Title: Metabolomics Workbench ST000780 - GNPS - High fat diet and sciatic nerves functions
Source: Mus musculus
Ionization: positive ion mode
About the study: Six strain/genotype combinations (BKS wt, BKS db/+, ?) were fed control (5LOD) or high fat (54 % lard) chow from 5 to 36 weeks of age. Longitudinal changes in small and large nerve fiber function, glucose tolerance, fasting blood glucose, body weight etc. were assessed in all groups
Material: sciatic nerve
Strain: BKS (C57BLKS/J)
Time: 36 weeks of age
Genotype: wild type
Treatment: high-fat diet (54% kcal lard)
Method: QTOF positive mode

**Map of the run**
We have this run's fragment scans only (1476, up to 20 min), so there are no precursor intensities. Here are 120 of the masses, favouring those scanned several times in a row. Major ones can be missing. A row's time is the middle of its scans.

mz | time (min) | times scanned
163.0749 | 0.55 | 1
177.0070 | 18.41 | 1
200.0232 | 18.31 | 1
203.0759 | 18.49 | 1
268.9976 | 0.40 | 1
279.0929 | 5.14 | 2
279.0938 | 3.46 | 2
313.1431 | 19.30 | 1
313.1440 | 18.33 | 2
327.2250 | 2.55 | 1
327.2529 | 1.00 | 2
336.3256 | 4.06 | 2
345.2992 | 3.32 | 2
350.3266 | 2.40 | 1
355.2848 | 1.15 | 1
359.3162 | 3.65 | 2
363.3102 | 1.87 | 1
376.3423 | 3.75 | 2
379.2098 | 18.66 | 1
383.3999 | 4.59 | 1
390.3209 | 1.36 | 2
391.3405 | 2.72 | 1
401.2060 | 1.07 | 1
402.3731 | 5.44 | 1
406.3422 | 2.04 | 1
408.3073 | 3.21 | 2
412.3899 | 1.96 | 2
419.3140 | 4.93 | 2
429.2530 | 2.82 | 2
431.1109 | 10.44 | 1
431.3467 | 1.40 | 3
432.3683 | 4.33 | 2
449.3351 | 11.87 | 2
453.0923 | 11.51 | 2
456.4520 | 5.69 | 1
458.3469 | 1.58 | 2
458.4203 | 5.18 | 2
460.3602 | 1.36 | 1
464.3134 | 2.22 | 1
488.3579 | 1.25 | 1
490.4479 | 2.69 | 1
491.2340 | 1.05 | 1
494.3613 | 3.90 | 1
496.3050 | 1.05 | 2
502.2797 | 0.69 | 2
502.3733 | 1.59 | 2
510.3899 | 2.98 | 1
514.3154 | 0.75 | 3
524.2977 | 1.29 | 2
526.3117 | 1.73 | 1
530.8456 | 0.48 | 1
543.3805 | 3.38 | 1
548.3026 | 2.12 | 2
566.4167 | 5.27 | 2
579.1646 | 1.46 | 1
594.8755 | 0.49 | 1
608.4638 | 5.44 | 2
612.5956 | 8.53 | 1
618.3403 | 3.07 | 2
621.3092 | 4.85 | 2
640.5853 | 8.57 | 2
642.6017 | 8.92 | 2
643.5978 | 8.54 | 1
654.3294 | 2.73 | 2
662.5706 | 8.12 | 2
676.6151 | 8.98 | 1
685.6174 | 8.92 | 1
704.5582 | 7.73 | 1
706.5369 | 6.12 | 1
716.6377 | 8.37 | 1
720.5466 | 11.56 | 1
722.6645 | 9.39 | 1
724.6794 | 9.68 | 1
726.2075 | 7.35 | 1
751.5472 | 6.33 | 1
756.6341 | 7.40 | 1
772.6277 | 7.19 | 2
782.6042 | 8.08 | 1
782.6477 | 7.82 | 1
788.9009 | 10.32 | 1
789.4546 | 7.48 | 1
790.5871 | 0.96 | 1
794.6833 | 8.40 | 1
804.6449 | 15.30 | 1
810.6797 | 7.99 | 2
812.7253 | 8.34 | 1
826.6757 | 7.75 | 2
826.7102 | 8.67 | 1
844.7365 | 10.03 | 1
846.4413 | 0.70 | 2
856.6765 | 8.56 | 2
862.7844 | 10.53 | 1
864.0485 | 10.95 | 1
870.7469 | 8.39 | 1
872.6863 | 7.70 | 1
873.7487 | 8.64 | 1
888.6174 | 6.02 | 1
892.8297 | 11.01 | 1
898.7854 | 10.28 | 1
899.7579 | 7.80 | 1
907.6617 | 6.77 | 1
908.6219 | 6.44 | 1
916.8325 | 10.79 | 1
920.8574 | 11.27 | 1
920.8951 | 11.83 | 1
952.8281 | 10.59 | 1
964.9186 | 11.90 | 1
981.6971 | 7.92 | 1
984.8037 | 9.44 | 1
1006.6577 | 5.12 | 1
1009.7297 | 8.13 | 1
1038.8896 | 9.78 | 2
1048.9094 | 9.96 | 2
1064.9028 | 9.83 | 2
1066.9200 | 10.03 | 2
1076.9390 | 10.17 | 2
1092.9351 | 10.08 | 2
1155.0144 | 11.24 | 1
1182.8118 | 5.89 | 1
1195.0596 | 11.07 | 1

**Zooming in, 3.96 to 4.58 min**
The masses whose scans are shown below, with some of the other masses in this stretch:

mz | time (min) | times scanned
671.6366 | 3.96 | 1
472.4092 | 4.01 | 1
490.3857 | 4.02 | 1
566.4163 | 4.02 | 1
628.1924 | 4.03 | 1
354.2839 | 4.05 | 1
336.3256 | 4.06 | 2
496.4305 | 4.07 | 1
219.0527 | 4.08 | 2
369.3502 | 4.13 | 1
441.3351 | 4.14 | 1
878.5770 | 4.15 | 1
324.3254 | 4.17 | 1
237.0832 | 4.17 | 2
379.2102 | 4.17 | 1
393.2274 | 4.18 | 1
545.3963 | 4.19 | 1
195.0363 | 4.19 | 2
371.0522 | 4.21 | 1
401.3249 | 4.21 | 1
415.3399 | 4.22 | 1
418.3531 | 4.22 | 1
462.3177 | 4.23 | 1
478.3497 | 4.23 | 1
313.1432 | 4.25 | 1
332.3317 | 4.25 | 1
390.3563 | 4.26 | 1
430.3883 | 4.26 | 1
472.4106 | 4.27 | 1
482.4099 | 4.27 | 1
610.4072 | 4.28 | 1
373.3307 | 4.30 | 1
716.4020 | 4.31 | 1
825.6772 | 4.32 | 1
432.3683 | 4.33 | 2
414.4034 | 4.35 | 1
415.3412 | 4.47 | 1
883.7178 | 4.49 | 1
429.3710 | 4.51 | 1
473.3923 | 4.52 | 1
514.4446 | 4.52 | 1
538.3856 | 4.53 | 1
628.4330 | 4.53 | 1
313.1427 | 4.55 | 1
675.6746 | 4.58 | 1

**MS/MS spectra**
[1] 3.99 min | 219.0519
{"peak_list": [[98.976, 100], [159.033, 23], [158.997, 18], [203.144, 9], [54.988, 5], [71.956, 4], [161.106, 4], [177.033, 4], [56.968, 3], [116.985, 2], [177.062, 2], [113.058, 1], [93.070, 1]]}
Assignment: Likely metal adduct ion. Estimated probability 0.60.

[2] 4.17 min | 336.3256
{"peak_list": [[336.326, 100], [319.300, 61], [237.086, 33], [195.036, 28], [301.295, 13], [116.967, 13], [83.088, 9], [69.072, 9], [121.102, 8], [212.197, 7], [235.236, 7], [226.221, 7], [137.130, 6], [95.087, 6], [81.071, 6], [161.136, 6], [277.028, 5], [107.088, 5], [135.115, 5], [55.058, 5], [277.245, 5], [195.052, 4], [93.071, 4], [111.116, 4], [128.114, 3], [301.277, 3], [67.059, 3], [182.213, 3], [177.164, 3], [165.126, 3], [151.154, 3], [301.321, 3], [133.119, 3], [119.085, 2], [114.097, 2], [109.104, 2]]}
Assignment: Composition C22H42NO+; not identified further. A better scan would help confirm this.

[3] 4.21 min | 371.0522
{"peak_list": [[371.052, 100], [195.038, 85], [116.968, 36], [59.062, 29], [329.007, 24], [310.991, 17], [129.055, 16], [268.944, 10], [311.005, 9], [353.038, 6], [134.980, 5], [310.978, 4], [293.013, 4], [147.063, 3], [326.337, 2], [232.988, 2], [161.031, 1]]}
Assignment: Likely metal adduct ion. Estimated probability 0.78.

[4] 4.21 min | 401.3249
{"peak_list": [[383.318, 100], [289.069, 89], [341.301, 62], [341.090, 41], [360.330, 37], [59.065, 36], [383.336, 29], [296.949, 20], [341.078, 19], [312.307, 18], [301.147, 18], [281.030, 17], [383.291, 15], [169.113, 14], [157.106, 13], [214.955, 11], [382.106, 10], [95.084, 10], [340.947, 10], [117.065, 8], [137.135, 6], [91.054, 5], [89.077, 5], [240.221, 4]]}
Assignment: Best ion formula, uncertain: C23H45O5+. A better scan would help confirm this.

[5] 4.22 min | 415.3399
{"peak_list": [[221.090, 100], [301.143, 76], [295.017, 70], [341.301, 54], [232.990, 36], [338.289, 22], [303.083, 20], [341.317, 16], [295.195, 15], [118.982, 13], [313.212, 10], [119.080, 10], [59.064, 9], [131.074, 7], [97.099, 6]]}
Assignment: Best ion formula, uncertain: C24H47O5+. A better scan would help confirm this.

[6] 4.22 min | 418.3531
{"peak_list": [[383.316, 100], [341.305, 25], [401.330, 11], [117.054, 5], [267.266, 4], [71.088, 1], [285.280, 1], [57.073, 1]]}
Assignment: Likely formula C23H44O5 ([M+NH4]+, ion C23H48NO5+). Estimated probability 0.99. Likely class: Glycerolipids.
Peaks:
383.316: C23H43O4+ (H2O + NH3 lost)
341.305: C21H41O3+ (C2H7NO2 lost)
117.054: C5H9O3+

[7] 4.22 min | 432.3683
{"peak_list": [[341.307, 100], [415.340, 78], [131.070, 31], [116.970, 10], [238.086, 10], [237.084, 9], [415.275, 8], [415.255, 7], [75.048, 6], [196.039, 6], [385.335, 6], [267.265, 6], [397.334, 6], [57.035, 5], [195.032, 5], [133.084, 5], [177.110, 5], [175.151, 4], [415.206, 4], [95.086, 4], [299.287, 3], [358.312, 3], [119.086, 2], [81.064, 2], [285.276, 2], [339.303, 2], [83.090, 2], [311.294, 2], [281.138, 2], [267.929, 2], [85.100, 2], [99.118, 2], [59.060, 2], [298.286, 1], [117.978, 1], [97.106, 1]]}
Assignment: Best ion formula, uncertain: C24H50NO5+.
Peaks:
415.340: C24H47O5+ (NH3 lost)
397.334: C24H45O4+ (H2O + NH3 lost)
385.335: C23H45O4+ (CH5NO lost)
341.307: C21H41O3+ (C3H9NO2 lost)
131.070: C6H11O3+

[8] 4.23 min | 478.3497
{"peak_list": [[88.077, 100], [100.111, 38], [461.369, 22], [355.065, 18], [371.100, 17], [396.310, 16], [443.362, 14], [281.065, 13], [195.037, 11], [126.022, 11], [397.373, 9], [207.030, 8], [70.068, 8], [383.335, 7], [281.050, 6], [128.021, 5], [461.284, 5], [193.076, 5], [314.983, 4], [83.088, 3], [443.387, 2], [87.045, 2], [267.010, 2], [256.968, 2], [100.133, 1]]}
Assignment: Small ions: 100.111 C6H14N+, 88.077 C4H10NO+.

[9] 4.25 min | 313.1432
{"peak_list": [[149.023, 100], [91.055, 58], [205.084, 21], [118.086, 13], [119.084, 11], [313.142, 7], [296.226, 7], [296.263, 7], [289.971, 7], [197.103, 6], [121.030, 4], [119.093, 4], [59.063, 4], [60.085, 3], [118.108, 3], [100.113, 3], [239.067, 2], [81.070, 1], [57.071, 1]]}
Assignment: Small ions: 118.086 C5H12NO2+, 91.055 C7H7+. Commonly read as 91.055 (benzyl or tropylium), though other structures fit.

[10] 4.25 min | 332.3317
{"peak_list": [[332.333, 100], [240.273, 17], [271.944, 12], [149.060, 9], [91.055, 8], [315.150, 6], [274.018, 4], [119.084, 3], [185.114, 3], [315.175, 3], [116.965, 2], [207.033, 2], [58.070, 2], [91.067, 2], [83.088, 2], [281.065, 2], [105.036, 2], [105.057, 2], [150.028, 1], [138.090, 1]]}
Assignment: Best ion formula, uncertain: C23H42N+. A better scan would help confirm this.

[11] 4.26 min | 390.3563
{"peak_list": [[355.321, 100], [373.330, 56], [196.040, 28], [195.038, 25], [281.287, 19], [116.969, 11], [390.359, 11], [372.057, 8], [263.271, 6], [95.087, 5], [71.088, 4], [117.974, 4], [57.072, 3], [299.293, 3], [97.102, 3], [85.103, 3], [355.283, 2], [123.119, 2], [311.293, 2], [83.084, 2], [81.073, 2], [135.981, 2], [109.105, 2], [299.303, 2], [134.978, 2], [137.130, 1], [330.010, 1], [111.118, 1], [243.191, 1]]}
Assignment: Likely formula C22H44O4 ([M+NH4]+, ion C22H48NO4+). Estimated probability 0.99. Likely class: Glycerolipids.
Peaks:
390.359: precursor
373.330: C22H45O4+ (NH3 lost)
355.321: C22H43O3+ (H2O + NH3 lost)
281.287: C19H37O+
95.087: C7H11+

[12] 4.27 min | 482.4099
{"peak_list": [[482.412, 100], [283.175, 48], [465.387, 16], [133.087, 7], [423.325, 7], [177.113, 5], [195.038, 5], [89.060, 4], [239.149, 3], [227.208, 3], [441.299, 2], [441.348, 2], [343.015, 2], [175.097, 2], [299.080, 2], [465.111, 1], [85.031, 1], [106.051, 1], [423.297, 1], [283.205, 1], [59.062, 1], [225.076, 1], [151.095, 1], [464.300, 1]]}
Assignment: Losses from the precursor: NH3 to 465.387. Small ions: 89.060 C4H9O2+.

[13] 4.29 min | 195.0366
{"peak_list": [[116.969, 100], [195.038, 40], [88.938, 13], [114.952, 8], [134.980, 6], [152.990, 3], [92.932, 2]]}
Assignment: Likely inorganic or metal-containing ion. Estimated probability 0.80.

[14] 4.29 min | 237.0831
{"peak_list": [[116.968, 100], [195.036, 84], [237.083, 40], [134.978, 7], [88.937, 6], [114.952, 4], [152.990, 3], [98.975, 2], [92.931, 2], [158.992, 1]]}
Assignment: Likely inorganic or metal-containing ion. Estimated probability 0.93.

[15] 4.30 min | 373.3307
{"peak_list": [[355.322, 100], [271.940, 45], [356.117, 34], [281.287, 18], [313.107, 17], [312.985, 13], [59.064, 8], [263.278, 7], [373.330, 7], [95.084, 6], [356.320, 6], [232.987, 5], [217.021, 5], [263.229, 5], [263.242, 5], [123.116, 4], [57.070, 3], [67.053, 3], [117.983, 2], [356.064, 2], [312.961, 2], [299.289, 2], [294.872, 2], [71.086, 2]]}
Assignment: Comes out with scan 11, and the two masses fit one molecule, C22H44O4, as [M+NH4]+ there and [M+H]+ here. Probably MG 19:0, C22H44O4, as [M+H]+.

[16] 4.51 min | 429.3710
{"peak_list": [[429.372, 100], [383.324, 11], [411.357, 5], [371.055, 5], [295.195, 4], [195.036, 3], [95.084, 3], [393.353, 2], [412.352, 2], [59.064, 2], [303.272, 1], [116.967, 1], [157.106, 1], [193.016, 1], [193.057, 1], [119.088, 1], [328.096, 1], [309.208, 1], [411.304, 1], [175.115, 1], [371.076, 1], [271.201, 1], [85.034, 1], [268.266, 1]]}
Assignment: Best ion formula, uncertain: C29H49O2+.

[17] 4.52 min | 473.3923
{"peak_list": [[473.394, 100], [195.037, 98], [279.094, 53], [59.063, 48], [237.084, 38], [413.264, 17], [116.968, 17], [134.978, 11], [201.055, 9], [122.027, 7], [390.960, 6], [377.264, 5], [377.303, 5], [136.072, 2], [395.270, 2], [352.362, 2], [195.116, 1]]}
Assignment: Best ion formula, uncertain: C26H53N2O5+. Another ion of the same compound would help confirm this. Some main peaks are unassigned, so the spectrum may be mixed.

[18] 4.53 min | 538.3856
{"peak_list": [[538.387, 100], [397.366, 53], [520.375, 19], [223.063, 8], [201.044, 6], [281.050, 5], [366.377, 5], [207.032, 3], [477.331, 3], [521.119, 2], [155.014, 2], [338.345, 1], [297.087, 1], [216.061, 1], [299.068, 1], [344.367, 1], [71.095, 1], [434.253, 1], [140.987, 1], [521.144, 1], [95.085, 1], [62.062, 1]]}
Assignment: Lipid: LPE 22:0 (C27H56NO7P, [M+H]+).
Peaks:
538.387: precursor
520.375: C27H55NO6P+ (H2O lost)
397.366: C25H49O3+ (C2H8NO4P lost)
366.377: C24H48NO+ (C3H9O6P lost)

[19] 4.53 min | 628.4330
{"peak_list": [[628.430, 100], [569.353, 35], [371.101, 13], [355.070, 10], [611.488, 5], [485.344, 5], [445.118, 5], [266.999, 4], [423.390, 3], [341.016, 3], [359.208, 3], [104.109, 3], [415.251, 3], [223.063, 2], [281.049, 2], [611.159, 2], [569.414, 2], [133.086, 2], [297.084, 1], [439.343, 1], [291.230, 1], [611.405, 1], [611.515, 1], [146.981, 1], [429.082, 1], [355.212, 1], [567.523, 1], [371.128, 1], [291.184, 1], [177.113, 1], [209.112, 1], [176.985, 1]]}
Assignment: Composition C32H64NNaO7P+; not identified further.

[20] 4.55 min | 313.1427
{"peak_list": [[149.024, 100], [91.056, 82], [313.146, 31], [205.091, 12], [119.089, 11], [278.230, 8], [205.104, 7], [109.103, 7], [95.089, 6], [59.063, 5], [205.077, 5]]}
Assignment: Composition C19H21O4+; not identified further. A better scan would help confirm this.

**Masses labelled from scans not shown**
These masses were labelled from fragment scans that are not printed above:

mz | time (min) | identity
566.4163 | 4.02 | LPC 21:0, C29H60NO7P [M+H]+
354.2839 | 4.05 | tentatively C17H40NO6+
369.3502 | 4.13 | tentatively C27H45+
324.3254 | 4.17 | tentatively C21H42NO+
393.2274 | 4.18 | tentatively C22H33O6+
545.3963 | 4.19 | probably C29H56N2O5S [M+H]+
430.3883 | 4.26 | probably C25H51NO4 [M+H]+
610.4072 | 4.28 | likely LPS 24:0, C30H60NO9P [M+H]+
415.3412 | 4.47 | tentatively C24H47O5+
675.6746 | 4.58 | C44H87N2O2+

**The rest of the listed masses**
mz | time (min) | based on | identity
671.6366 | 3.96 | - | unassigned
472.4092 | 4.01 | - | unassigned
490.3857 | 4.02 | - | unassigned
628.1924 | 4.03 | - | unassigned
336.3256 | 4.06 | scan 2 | probably C22H42NO+
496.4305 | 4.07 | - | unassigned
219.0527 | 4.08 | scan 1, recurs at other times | probably a metal adduct ion (perhaps background, or a peak's tail)
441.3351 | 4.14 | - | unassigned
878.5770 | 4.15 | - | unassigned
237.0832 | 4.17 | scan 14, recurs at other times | probably an inorganic or metal-containing ion (perhaps background, or a peak's tail)
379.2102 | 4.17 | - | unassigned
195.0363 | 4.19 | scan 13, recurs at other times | probably an inorganic or metal-containing ion (perhaps background, or a peak's tail)
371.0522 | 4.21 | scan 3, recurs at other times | probably a metal adduct ion (perhaps background, or a peak's tail)
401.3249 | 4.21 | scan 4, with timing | probably [M+H]+ of the molecule that gives 418.3531 (C23H44O5)
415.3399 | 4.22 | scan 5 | tentatively C24H47O5+
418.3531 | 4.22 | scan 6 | probably C23H44O5 [M+NH4]+
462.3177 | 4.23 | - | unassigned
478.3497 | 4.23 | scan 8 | unassigned
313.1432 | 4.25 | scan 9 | unassigned
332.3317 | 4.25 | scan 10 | tentatively C23H42N+
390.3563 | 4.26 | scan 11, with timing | probably [M+NH4]+ of the molecule that gives 373.3307 (likely MG 19:0)
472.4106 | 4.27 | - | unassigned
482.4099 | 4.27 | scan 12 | unassigned
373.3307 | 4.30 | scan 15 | likely MG 19:0, C22H44O4 [M+H]+
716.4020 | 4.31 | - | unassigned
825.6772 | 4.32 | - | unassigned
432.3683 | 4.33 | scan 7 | tentatively C24H50NO5+
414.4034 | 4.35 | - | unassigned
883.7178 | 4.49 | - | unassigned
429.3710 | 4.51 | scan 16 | tentatively C29H49O2+
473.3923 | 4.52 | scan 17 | tentatively C26H53N2O5+ (the spectrum may be mixed)
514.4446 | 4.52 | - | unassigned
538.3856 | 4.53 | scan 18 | LPE 22:0, C27H56NO7P [M+H]+
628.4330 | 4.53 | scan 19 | probably C32H64NNaO7P+
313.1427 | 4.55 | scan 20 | probably C19H21O4+

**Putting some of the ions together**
- At 4.22 min, 2 masses probably come from one molecule, C23H44O5: 418.3531 [M+NH4]+ and 401.3249 [M+H]+.
- At 4.30 min, 2 masses probably come from one molecule, likely MG 19:0 (C22H44O4): 373.3307 [M+H]+ and 390.3563 [M+NH4]+.